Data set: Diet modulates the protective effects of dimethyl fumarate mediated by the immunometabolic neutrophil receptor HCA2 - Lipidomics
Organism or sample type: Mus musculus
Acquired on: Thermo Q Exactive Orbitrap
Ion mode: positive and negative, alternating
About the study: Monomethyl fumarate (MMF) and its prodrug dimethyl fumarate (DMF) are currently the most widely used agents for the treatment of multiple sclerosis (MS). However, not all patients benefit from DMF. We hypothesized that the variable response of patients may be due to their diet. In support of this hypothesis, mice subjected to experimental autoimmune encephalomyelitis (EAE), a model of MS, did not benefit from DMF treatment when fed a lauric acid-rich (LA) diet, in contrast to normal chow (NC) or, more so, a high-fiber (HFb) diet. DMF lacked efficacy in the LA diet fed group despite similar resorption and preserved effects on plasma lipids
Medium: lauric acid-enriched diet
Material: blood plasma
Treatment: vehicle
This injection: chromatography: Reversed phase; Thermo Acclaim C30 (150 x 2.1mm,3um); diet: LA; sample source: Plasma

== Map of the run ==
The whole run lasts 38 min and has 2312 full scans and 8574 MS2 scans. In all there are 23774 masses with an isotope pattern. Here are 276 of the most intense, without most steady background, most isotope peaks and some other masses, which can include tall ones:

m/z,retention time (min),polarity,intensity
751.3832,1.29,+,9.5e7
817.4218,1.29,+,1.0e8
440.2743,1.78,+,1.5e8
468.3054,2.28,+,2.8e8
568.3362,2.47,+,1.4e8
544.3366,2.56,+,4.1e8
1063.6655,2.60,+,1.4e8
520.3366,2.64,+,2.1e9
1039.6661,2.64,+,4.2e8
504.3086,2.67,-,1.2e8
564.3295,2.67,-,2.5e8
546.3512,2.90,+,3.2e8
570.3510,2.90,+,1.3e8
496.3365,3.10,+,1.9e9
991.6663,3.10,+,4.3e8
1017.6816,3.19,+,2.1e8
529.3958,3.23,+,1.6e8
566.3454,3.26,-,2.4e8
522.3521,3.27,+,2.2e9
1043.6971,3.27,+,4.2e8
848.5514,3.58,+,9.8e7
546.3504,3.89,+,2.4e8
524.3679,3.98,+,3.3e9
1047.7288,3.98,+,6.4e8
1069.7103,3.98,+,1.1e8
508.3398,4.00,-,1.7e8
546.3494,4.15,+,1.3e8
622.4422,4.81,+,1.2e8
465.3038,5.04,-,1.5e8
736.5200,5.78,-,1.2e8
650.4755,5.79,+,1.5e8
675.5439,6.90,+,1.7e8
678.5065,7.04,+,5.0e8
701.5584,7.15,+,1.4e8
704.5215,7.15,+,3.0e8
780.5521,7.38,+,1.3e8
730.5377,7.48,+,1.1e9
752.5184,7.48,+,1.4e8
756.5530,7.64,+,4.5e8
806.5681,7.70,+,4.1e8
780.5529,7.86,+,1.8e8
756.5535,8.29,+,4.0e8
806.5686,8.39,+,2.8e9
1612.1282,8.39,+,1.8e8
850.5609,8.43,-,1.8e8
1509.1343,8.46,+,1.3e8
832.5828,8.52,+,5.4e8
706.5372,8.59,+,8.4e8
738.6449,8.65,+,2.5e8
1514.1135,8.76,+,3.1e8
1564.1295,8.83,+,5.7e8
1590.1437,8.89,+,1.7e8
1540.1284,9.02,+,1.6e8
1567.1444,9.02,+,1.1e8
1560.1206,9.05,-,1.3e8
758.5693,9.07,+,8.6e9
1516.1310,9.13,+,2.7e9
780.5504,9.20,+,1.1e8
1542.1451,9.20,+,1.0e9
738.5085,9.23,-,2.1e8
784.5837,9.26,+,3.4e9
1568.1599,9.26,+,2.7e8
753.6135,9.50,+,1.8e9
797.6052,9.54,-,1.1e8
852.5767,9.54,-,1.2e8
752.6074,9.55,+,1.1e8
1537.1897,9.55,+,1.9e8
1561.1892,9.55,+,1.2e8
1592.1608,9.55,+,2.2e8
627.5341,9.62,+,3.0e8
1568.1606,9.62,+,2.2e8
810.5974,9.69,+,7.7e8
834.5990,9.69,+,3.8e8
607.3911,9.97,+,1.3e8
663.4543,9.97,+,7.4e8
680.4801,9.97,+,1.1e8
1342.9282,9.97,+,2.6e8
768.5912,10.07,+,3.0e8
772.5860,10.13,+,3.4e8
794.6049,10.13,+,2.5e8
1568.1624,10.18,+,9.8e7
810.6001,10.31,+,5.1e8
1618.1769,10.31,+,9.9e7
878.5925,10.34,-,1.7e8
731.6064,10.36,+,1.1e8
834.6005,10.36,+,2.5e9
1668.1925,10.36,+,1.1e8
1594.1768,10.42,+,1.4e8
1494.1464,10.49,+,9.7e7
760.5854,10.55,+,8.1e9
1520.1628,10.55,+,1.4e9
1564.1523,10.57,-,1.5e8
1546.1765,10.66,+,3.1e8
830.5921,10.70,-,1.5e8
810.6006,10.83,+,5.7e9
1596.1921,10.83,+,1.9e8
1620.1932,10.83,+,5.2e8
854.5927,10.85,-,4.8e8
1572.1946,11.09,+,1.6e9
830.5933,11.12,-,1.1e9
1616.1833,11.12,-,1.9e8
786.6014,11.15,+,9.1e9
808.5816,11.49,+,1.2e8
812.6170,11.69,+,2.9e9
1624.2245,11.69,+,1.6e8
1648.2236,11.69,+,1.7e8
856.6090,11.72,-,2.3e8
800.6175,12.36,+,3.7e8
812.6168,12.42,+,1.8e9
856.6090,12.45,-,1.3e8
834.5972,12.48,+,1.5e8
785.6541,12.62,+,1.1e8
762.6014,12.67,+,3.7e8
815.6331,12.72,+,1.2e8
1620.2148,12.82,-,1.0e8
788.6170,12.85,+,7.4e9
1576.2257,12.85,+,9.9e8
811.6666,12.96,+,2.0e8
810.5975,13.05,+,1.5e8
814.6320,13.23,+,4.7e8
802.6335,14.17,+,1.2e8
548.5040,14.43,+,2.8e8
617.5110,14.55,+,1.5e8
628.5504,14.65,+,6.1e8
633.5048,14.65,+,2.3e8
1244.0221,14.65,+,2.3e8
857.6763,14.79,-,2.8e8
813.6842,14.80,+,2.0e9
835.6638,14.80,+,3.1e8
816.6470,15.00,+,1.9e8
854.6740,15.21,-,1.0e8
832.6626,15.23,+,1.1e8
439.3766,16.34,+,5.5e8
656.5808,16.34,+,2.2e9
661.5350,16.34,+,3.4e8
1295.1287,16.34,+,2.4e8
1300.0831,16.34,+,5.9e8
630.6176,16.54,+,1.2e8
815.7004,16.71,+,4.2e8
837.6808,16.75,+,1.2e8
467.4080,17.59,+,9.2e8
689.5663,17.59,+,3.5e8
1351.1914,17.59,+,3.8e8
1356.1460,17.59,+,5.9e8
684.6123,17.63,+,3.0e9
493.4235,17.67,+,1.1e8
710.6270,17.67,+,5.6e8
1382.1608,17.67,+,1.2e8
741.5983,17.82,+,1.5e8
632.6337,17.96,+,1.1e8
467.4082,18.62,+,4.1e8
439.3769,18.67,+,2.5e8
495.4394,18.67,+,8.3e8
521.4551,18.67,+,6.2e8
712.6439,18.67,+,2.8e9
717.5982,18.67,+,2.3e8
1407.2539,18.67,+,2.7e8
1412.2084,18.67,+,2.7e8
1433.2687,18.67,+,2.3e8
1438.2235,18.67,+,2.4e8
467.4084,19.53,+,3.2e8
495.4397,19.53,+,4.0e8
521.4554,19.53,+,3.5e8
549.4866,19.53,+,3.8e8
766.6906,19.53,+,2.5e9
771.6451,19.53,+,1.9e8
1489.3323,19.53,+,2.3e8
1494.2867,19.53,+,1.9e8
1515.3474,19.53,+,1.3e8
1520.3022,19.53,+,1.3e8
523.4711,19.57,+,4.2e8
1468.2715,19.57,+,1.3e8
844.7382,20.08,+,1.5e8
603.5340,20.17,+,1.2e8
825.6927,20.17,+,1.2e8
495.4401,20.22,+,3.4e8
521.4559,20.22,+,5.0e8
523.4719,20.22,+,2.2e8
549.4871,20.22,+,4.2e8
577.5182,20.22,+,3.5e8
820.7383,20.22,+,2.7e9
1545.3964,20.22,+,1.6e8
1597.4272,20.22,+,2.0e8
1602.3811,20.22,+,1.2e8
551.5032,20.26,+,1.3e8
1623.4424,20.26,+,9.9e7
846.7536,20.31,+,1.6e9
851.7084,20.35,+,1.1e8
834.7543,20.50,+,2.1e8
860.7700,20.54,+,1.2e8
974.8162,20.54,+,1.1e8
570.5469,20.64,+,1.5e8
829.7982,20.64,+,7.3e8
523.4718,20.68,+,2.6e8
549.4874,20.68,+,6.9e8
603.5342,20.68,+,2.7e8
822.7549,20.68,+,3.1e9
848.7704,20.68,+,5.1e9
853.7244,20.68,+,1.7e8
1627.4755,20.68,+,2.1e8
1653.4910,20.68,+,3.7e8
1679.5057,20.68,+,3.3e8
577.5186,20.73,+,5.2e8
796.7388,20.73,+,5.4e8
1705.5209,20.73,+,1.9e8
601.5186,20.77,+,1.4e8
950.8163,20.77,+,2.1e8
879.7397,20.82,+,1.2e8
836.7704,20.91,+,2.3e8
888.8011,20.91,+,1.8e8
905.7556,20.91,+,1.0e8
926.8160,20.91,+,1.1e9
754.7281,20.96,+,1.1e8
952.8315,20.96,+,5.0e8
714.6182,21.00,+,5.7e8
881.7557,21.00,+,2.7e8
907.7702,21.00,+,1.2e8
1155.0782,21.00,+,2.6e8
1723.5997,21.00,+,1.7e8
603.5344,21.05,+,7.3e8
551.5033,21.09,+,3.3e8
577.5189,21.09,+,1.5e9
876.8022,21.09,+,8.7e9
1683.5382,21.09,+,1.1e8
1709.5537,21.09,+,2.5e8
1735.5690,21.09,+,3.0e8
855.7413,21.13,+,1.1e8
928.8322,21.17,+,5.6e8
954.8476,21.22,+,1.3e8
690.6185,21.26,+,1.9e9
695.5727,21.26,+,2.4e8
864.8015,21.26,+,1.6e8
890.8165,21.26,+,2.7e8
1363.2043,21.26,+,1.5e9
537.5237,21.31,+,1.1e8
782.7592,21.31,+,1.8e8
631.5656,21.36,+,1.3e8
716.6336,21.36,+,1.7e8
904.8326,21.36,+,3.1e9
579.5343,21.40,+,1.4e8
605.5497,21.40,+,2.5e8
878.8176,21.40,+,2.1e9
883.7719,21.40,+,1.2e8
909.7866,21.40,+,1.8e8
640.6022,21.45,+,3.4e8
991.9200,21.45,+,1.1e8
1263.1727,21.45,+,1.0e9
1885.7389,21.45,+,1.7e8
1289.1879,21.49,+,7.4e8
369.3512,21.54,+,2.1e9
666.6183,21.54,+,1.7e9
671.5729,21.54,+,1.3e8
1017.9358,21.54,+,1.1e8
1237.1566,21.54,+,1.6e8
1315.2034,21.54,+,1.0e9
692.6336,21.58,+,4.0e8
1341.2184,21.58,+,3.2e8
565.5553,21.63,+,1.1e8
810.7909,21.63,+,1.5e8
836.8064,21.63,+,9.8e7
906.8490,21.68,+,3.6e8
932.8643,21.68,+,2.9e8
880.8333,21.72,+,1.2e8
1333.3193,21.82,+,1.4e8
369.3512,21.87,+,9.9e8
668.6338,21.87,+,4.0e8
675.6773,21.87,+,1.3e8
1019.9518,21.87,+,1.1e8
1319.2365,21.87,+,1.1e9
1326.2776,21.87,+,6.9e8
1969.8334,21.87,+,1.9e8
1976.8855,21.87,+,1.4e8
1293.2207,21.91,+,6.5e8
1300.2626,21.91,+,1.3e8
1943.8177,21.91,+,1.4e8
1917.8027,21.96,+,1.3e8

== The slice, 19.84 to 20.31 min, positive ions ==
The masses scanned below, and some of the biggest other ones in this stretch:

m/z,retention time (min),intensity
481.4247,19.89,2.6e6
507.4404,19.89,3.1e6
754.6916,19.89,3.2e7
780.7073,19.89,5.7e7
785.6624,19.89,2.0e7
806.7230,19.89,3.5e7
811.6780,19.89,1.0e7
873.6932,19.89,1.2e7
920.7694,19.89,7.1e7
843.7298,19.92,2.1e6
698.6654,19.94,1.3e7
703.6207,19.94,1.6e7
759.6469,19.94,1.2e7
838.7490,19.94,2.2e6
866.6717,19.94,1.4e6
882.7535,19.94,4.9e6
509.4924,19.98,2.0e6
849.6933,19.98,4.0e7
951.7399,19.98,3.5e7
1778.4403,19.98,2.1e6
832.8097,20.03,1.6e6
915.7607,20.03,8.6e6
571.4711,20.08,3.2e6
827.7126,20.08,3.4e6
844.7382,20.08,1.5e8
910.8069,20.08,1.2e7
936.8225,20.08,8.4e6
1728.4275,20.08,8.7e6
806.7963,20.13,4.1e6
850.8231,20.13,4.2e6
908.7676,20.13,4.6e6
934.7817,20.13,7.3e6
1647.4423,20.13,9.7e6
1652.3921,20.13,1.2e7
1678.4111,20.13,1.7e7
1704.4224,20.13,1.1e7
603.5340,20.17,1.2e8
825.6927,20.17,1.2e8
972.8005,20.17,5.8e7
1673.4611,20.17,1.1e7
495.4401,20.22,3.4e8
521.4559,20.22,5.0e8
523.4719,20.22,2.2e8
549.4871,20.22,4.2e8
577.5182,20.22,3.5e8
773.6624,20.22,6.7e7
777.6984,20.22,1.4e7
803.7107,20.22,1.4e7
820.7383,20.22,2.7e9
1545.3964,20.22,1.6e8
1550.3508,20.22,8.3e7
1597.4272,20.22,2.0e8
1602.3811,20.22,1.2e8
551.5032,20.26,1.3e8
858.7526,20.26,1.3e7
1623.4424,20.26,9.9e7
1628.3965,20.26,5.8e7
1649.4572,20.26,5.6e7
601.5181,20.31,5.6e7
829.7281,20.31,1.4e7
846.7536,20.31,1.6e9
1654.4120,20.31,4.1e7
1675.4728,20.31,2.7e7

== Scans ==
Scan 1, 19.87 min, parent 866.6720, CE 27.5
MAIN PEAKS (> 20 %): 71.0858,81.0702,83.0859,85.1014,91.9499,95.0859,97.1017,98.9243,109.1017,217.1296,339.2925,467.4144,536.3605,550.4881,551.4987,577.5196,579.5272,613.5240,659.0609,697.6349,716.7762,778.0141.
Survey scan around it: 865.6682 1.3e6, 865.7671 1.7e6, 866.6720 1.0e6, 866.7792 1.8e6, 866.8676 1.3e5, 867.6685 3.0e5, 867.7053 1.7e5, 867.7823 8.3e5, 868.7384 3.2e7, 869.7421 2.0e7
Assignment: Small ions: 109.1017 C8H13+, 97.1017 C7H13+, 95.0859 C7H11+, 85.1014 C6H13+, 83.0859 C6H11+, 81.0702 C6H9+, 71.0858 C5H11+. No formula scored well. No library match. The spectrum may be mixed.

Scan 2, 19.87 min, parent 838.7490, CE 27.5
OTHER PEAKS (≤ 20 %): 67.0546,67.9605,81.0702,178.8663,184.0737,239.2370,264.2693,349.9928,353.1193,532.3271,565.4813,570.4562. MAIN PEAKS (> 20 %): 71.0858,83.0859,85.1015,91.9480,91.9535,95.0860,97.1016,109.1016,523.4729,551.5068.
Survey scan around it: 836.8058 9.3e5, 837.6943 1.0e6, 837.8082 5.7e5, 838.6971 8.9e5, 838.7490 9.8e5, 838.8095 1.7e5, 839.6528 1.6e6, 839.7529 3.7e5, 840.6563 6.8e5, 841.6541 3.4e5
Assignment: Best ion formula, uncertain: C51H100NO7+. The spectrum may be mixed.
Peaks:
67.0546 = C5H7+
71.0858 = C5H11+
81.0702 = C6H9+
83.0859 = C6H11+
85.1015 = C6H13+
95.0860 = C7H11+
97.1016 = C7H13+
109.1016 = C8H13+
239.2370 = C16H31O+
264.2693 = C18H34N+
523.4729 = C33H63O4+
551.5068 = C35H67O4+
565.4813 = C35H65O5+

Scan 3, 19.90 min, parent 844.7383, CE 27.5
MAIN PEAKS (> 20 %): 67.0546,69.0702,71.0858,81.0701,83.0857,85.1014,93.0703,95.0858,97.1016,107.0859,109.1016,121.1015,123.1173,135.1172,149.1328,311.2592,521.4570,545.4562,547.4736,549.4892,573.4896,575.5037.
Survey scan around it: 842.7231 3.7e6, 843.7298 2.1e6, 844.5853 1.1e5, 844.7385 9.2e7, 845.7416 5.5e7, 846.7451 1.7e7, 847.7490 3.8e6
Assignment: triacylglycerol; TG 50:4; C53H94O6; [M+NH4]+. Sum composition; the individual chains are not resolved.
Peaks:
67.0546 = C5H7+
69.0702 = C5H9+
71.0858 = C5H11+
81.0701 = C6H9+
83.0857 = C6H11+
85.1014 = C6H13+
93.0703 = C7H9+
95.0858 = C7H11+
97.1016 = C7H13+
107.0859 = C8H11+
109.1016 = C8H13+
121.1015 = C9H13+
123.1173 = C9H15+
135.1172 = C10H15+
149.1328 = C11H17+
311.2592 = C19H35O3+
521.4570 = C33H61O4+
545.4562 = C35H61O4+
547.4736 = C35H63O4+
549.4892 = C35H65O4+
573.4896 = C37H65O4+
575.5037 = C37H67O4+

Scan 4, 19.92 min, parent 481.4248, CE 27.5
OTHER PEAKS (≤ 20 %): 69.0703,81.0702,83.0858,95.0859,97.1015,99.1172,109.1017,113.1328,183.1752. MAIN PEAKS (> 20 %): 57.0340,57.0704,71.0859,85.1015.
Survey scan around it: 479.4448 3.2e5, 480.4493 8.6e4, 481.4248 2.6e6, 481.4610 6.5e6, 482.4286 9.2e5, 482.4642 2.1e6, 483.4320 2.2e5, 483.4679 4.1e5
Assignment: Best ion formula, uncertain: C30H57O4+.
Peaks:
57.0340 = C3H5O+
57.0704 = C4H9+
71.0859 = C5H11+
83.0858 = C6H11+
85.1015 = C6H13+
95.0859 = C7H11+
99.1172 = C7H15+
109.1017 = C8H13+
183.1752 = C12H23O+

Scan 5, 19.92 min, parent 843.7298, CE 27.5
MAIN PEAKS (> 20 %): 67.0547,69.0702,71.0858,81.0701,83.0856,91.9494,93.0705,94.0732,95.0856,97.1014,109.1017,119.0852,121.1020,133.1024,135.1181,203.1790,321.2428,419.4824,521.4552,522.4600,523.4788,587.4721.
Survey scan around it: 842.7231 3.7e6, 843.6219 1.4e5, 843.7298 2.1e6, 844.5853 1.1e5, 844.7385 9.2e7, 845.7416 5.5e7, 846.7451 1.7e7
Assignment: Best ion formula, uncertain: C53H96NO6+. Class: Glycerolipids. What was isolated is the M+1 isotope of that ion.

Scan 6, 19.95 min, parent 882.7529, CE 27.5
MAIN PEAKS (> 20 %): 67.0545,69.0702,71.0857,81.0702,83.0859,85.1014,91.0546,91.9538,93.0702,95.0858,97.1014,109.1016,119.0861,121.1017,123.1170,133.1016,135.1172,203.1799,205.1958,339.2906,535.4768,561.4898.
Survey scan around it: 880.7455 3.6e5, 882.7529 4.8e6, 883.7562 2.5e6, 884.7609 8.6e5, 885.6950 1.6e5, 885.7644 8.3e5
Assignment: The ion is C56H100NO6+. Class: Glycerolipids.
Peaks:
67.0545 = C5H7+
69.0702 = C5H9+
71.0857 = C5H11+
81.0702 = C6H9+
83.0859 = C6H11+
85.1014 = C6H13+
91.0546 = C7H7+
93.0702 = C7H9+
95.0858 = C7H11+
97.1014 = C7H13+
109.1016 = C8H13+
119.0861 = C9H11+
121.1017 = C9H13+
123.1170 = C9H15+
133.1016 = C10H13+
135.1172 = C10H15+
203.1799 = C15H23+
205.1958 = C15H25+
339.2906 = C21H39O3+
561.4898 = C36H65O4+

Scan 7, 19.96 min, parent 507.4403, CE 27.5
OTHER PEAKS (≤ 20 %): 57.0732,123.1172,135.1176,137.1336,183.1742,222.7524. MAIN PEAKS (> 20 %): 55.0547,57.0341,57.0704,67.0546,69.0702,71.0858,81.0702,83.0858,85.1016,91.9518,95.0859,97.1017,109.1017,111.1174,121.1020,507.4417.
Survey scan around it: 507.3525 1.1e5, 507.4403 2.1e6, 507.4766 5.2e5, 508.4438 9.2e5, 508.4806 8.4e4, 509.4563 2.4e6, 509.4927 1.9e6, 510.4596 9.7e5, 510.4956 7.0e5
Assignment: Candidate ion formulas, none certain: C32H59O4+ 0.78. If C32H59O4+: assigned product ions: 183.1742 C12H23O+, 137.1336 C10H17+, 135.1176 C10H15+, 123.1172 C9H15+, 121.1020 C9H13+, 111.1174 C8H15+, 109.1017 C8H13+, 97.1017 C7H13+, 95.0859 C7H11+, 85.1016 C6H13+, 83.0858 C6H11+, 81.0702 C6H9+, 71.0858 C5H11+, 69.0702 C5H9+, 67.0546 C5H7+, 57.0704 C4H9+, 57.0341 C3H5O+, 55.0547 C4H7+. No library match.

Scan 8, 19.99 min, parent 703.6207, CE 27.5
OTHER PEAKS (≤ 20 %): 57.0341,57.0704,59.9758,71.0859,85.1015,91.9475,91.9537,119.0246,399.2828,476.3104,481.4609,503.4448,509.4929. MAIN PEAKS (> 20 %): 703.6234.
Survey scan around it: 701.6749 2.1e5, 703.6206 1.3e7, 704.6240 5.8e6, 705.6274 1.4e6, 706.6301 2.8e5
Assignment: Best ion formula, uncertain: C43H84NaO5+.
Peaks:
57.0341 = C3H5O+
57.0704 = C4H9+
71.0859 = C5H11+
85.1015 = C6H13+
481.4609 = C31H61O3+
503.4448 = C31H60NaO3+
509.4929 = C33H65O3+
703.6234 = C43H84NaO5+ (precursor)

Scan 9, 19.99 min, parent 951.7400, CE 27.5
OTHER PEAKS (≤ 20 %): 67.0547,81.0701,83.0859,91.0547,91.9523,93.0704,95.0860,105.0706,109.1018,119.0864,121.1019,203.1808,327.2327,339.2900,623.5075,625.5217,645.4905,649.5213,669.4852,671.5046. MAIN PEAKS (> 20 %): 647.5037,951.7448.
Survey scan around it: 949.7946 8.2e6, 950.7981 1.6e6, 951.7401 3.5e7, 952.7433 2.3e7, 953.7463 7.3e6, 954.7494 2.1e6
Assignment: Best ion formula, uncertain: C61H100NaO6+.
Peaks:
67.0547 = C5H7+
81.0701 = C6H9+
83.0859 = C6H11+
91.0547 = C7H7+
93.0704 = C7H9+
95.0860 = C7H11+
105.0706 = C8H9+
109.1018 = C8H13+
119.0864 = C9H11+
121.1019 = C9H13+
203.1808 = C15H23+
951.7448 = C61H100NaO6+ (precursor)

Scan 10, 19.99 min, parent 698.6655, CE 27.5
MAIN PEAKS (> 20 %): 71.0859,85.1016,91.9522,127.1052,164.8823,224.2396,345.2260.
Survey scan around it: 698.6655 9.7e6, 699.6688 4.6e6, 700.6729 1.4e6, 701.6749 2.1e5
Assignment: Best ion formula, uncertain: C43H88NO5+. Some main peaks are unassigned, so the spectrum may be mixed.

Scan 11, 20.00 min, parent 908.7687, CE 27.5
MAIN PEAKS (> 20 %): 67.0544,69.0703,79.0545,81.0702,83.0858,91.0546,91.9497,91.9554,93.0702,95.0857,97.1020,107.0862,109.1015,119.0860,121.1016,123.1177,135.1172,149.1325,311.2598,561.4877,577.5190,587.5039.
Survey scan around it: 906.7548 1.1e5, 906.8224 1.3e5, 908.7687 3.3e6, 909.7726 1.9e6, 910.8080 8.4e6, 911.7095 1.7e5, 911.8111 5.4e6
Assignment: Likely formula C58H98O6 ([M+NH4]+, ion C58H102NO6+). A better scan would help confirm this.
Peaks:
67.0544 = C5H7+
69.0703 = C5H9+
79.0545 = C6H7+
81.0702 = C6H9+
83.0858 = C6H11+
91.0546 = C7H7+
93.0702 = C7H9+
95.0857 = C7H11+
97.1020 = C7H13+
107.0862 = C8H11+
109.1015 = C8H13+
119.0860 = C9H11+
121.1016 = C9H13+
123.1177 = C9H15+
135.1172 = C10H15+
149.1325 = C11H17+
311.2598 = C19H35O3+
561.4877 = C36H65O4+
577.5190 = C37H69O4+
587.5039 = C38H67O4+

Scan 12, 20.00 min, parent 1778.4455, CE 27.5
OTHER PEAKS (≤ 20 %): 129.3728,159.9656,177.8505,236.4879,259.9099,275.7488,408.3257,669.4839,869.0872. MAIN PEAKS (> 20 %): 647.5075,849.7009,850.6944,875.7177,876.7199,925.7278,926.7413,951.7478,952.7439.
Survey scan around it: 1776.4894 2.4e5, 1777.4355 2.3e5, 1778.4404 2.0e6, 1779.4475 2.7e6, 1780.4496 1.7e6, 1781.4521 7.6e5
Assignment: Best ion formula, uncertain: C116H193O12+. Another ion of the same compound would help confirm this. Some main peaks are unassigned, so the spectrum may be mixed.

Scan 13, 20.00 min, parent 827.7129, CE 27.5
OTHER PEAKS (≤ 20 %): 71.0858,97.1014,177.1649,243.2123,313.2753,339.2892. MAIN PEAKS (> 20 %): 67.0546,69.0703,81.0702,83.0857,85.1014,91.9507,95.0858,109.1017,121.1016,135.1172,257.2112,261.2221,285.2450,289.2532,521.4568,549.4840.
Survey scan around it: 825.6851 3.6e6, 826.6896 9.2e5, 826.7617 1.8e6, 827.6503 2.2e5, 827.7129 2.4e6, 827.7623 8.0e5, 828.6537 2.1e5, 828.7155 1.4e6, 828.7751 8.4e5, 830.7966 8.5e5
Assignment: Elutes with scan 3, and the two masses fit one molecule, C53H94O6, as [M+NH4]+ there and [M+H]+ here. That would make the ion C53H95O6+.
Peaks:
67.0546 = C5H7+
69.0703 = C5H9+
71.0858 = C5H11+
81.0702 = C6H9+
83.0857 = C6H11+
85.1014 = C6H13+
95.0858 = C7H11+
97.1014 = C7H13+
109.1017 = C8H13+
121.1016 = C9H13+
135.1172 = C10H15+
177.1649 = C13H21+
243.2123 = C18H27+
257.2112 = C15H29O3+
261.2221 = C18H29O+
285.2450 = C17H33O3+
289.2532 = C20H33O+
313.2753 = C19H37O3+
339.2892 = C21H39O3+
521.4568 = C33H61O4+

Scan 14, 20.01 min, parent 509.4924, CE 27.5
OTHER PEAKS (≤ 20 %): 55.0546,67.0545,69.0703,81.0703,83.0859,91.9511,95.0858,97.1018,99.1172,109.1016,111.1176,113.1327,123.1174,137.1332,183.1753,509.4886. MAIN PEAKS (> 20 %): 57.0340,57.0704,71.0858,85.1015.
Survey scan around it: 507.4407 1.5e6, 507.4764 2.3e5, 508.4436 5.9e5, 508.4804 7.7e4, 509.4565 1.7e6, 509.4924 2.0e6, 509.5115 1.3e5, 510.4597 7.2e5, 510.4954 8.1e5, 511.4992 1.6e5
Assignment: Comes out with scan 8, whose fragments include this mass, so it may be a piece formed before the scan. Going by this scan only: Best ion formula, uncertain: C33H65O3+.
Peaks:
57.0340 = C3H5O+
57.0704 = C4H9+
69.0703 = C5H9+
71.0858 = C5H11+
81.0703 = C6H9+
83.0859 = C6H11+
85.1015 = C6H13+
95.0858 = C7H11+
99.1172 = C7H15+
109.1016 = C8H13+
183.1753 = C12H23O+
509.4886 = C33H65O3+ (precursor)

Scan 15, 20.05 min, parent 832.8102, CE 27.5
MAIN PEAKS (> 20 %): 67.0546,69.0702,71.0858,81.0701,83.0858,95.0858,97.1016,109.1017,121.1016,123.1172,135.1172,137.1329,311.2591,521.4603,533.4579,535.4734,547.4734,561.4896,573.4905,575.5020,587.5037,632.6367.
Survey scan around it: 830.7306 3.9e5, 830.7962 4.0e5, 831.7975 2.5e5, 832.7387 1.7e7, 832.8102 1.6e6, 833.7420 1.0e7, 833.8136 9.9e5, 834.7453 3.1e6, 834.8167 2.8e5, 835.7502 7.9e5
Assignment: Small ions: 137.1329 C10H17+, 135.1172 C10H15+, 123.1172 C9H15+, 121.1016 C9H13+, 109.1017 C8H13+, 97.1016 C7H13+, 95.0858 C7H11+, 83.0858 C6H11+, 81.0701 C6H9+, 71.0858 C5H11+, 69.0702 C5H9+, 67.0546 C5H7+. No formula scored well. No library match. The spectrum may be mixed.

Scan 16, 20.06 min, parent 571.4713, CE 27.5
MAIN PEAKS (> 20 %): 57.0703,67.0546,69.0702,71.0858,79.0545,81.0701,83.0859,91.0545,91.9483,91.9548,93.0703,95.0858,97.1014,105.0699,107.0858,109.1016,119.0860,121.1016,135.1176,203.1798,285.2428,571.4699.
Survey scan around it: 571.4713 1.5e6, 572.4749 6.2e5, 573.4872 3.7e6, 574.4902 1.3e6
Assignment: The ion is C37H63O4+.
Peaks:
57.0703 = C4H9+
67.0546 = C5H7+
69.0702 = C5H9+
71.0858 = C5H11+
79.0545 = C6H7+
81.0701 = C6H9+
83.0859 = C6H11+
91.0545 = C7H7+
93.0703 = C7H9+
95.0858 = C7H11+
97.1014 = C7H13+
105.0699 = C8H9+
107.0858 = C8H11+
109.1016 = C8H13+
119.0860 = C9H11+
121.1016 = C9H13+
135.1176 = C10H15+
203.1798 = C15H23+
285.2428 = C17H33O3+
571.4699 = C37H63O4+ (precursor)

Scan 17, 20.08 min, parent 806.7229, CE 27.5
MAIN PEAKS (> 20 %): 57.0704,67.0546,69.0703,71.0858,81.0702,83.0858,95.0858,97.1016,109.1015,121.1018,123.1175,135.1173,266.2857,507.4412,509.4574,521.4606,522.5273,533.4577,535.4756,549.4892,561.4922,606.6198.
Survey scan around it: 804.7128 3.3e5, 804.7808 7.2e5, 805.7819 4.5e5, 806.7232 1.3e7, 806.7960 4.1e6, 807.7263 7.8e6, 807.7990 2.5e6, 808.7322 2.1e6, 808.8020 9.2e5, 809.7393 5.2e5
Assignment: The ion is C50H96NO6+. Class: Glycerolipids.
Peaks:
57.0704 = C4H9+
67.0546 = C5H7+
69.0703 = C5H9+
71.0858 = C5H11+
81.0702 = C6H9+
83.0858 = C6H11+
95.0858 = C7H11+
97.1016 = C7H13+
109.1015 = C8H13+
121.1018 = C9H13+
123.1175 = C9H15+
135.1173 = C10H15+
266.2857 = C18H36N+
507.4412 = C32H59O4+
509.4574 = C32H61O4+
521.4606 = C33H61O4+
522.5273 = C34H68NO2+
533.4577 = C34H61O4+
535.4756 = C34H63O4+
549.4892 = C35H65O4+
561.4922 = C36H65O4+
606.6198 = C40H80NO2+

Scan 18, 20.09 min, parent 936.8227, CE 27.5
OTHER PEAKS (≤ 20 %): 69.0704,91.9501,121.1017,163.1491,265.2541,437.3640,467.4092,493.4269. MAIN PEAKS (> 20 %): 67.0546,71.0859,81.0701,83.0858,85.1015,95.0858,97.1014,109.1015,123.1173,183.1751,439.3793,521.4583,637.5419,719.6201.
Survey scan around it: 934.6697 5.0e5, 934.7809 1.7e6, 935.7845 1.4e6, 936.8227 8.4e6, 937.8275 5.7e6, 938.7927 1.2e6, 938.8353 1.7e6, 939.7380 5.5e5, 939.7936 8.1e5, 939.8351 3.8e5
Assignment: Likely formula C57H106O8 ([M+NH4]+, ion C57H110NO8+). Class: Glycerolipids.
Peaks:
67.0546 = C5H7+
69.0704 = C5H9+
71.0859 = C5H11+
81.0701 = C6H9+
83.0858 = C6H11+
85.1015 = C6H13+
95.0858 = C7H11+
97.1014 = C7H13+
109.1015 = C8H13+
121.1017 = C9H13+
123.1173 = C9H15+
163.1491 = C12H19+
183.1751 = C12H23O+
265.2541 = C18H33O+
437.3640 = C27H49O4+
439.3793 = C27H51O4+
467.4092 = C29H55O4+
493.4269 = C31H57O4+
521.4583 = C33H61O4+
637.5419 = C39H73O6+
719.6201 = C45H83O6+

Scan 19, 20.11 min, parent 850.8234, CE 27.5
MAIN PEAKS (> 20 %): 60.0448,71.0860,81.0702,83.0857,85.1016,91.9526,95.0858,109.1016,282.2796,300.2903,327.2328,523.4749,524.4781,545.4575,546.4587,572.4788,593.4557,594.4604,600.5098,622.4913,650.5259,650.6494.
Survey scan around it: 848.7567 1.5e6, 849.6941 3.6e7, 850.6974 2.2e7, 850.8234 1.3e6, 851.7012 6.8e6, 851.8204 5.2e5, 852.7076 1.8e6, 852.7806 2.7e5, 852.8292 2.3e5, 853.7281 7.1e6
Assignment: Small ions: 109.1016 C8H13+, 95.0858 C7H11+, 85.1016 C6H13+, 83.0857 C6H11+, 81.0702 C6H9+, 71.0860 C5H11+, 60.0448 C2H6NO+. No formula scored well. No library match. The spectrum may be mixed.

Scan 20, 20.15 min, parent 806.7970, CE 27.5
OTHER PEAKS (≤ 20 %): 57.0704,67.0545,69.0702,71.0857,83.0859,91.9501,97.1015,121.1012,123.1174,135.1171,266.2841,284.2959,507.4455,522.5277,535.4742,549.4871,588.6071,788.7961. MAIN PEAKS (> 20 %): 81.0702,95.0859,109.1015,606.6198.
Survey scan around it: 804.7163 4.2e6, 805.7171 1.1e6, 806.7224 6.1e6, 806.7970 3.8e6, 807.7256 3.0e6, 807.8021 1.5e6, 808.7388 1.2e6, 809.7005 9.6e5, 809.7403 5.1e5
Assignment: Small ions: 135.1171 C10H15+, 123.1174 C9H15+, 109.1015 C8H13+, 97.1015 C7H13+, 95.0859 C7H11+, 83.0859 C6H11+, 81.0702 C6H9+, 71.0857 C5H11+, 69.0702 C5H9+, 67.0545 C5H7+, 57.0704 C4H9+. No formula scored well. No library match. The spectrum may be mixed.

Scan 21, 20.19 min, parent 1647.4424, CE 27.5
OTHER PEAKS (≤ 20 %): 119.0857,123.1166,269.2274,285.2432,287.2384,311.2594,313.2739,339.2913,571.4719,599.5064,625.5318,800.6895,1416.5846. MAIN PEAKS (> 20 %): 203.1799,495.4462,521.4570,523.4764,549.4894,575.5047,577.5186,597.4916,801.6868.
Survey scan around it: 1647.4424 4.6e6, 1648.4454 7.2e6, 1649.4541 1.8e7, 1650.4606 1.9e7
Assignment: The ion is C104H192NO12+. Another ion of the same compound would help confirm this. Some main peaks are unassigned, so the spectrum may be mixed.

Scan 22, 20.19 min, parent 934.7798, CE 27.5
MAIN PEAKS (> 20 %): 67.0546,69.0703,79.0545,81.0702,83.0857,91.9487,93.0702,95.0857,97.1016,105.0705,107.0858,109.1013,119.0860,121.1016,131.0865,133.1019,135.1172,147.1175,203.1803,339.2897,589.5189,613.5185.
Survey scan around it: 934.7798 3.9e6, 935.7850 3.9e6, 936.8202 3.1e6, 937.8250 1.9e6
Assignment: Best ion formula, uncertain: C60H104NO6+.
Peaks:
67.0546 = C5H7+
69.0703 = C5H9+
79.0545 = C6H7+
81.0702 = C6H9+
83.0857 = C6H11+
93.0702 = C7H9+
95.0857 = C7H11+
97.1016 = C7H13+
105.0705 = C8H9+
107.0858 = C8H11+
109.1013 = C8H13+
119.0860 = C9H11+
121.1016 = C9H13+
131.0865 = C10H11+
133.1019 = C10H13+
135.1172 = C10H15+
147.1175 = C11H15+
203.1803 = C15H23+
339.2897 = C21H39O3+
589.5189 = C38H69O4+
613.5185 = C40H69O4+

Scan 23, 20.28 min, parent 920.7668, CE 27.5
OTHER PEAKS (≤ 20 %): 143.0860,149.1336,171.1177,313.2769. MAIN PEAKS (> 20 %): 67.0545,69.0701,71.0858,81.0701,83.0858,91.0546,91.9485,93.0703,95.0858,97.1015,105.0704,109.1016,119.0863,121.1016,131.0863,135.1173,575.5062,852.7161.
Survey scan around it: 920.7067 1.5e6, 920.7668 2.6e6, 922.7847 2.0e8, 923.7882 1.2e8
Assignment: The ion is C59H102NO6+. Class: Glycerolipids.
Peaks:
67.0545 = C5H7+
69.0701 = C5H9+
71.0858 = C5H11+
81.0701 = C6H9+
83.0858 = C6H11+
91.0546 = C7H7+
93.0703 = C7H9+
95.0858 = C7H11+
97.1015 = C7H13+
105.0704 = C8H9+
109.1016 = C8H13+
119.0863 = C9H11+
121.1016 = C9H13+
131.0863 = C10H11+
135.1173 = C10H15+
143.0860 = C11H11+
149.1336 = C11H17+
171.1177 = C13H15+
575.5062 = C37H67O4+
852.7161 = C54H94NO6+ (loss of C5H8)

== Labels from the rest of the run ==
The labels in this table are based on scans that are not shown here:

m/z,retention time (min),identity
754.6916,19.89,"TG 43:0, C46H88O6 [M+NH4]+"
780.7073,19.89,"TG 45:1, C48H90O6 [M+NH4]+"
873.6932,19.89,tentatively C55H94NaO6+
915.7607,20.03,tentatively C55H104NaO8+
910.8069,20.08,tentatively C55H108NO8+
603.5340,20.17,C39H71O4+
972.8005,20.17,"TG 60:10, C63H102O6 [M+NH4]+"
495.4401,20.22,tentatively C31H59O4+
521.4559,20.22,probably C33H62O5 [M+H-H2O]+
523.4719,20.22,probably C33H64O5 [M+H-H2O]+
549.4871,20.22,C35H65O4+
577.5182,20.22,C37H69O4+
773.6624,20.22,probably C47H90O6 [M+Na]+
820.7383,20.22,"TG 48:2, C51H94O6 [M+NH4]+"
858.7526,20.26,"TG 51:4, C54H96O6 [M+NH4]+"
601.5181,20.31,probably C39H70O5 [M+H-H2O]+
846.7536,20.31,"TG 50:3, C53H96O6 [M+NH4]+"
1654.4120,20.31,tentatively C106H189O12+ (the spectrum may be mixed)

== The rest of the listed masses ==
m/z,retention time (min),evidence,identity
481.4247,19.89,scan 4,tentatively C30H57O4+
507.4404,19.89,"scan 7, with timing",probably an in-source fragment of the molecule that gives 806.7230 (C50H96NO6+)
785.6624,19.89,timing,probably [M+Na]+ of the molecule that gives 780.7073 (TG 45:1)
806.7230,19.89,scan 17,C50H96NO6+
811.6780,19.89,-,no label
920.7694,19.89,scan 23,C59H102NO6+
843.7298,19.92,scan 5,perhaps an isotope peak of C53H96NO6+
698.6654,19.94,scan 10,tentatively C43H88NO5+ (the spectrum may be mixed)
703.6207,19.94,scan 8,tentatively C43H84NaO5+
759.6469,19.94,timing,probably [M+Na]+ of the molecule that gives 754.6916 (TG 43:0)
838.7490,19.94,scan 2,tentatively C51H100NO7+ (the spectrum may be mixed)
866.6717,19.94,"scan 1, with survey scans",probably an isotope peak of 865.6680
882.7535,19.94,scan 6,C56H100NO6+
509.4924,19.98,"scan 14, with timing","C33H65O3+, probably an in-source fragment of the molecule that gives 703.6207 (tentatively C43H84NaO5+)"
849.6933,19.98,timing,probably [M+Na]+ of the molecule that gives 844.7382 (TG 50:4)
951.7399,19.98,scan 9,tentatively C61H100NaO6+
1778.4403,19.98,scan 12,tentatively C116H193O12+ (the spectrum may be mixed)
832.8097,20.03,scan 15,no label
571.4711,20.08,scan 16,C37H63O4+
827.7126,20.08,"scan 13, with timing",probably [M+H]+ of the molecule that gives 844.7382 (TG 50:4)
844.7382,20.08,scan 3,"TG 50:4, C53H94O6 [M+NH4]+"
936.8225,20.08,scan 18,probably C57H106O8 [M+NH4]+
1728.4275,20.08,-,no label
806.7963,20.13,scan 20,no label
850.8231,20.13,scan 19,no label
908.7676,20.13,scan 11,probably C58H98O6 [M+NH4]+
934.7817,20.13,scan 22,tentatively C60H104NO6+
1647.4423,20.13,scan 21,probably C104H192NO12+ (the spectrum may be mixed)
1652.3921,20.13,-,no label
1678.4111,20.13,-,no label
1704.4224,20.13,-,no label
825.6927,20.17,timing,probably [M+Na]+ of the molecule that gives 820.7383 (TG 48:2)
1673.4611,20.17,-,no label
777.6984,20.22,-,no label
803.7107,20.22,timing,probably [M+H]+ of the molecule that gives 820.7383 (TG 48:2)
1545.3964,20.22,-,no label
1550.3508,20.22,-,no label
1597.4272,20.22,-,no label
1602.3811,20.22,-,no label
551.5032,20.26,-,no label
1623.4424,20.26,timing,probably [2M+NH4]+ of the molecule that gives 820.7383 (TG 48:2)
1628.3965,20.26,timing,probably [2M+Na]+ of the molecule that gives 820.7383 (TG 48:2)
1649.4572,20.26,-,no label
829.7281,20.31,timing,probably [M+H]+ of the molecule that gives 846.7536 (TG 50:3)
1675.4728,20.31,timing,probably [2M+NH4]+ of the molecule that gives 846.7536 (TG 50:3)

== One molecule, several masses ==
- At 19.89 min, 2 masses probably come from one molecule, TG 45:1 (C48H90O6): 780.7073 [M+NH4]+ and 785.6624 [M+Na]+.
- At 19.89 min, 2 masses probably come from one molecule, TG 43:0 (C46H88O6): 754.6916 [M+NH4]+ and 759.6469 [M+Na]+.
- At 20.08 min, 3 masses probably come from one molecule, TG 50:4 (C53H94O6): 844.7382 [M+NH4]+, 827.7126 [M+H]+ and 849.6933 [M+Na]+.
- At 20.22 min, 5 masses probably come from one molecule, TG 48:2 (C51H94O6): 820.7383 [M+NH4]+, 803.7107 [M+H]+, 825.6927 [M+Na]+, 1628.3965 [2M+Na]+ and 1623.4424 [2M+NH4]+.
- At 20.31 min, 3 masses probably come from one molecule, TG 50:3 (C53H96O6): 846.7536 [M+NH4]+, 829.7281 [M+H]+ and 1675.4728 [2M+NH4]+.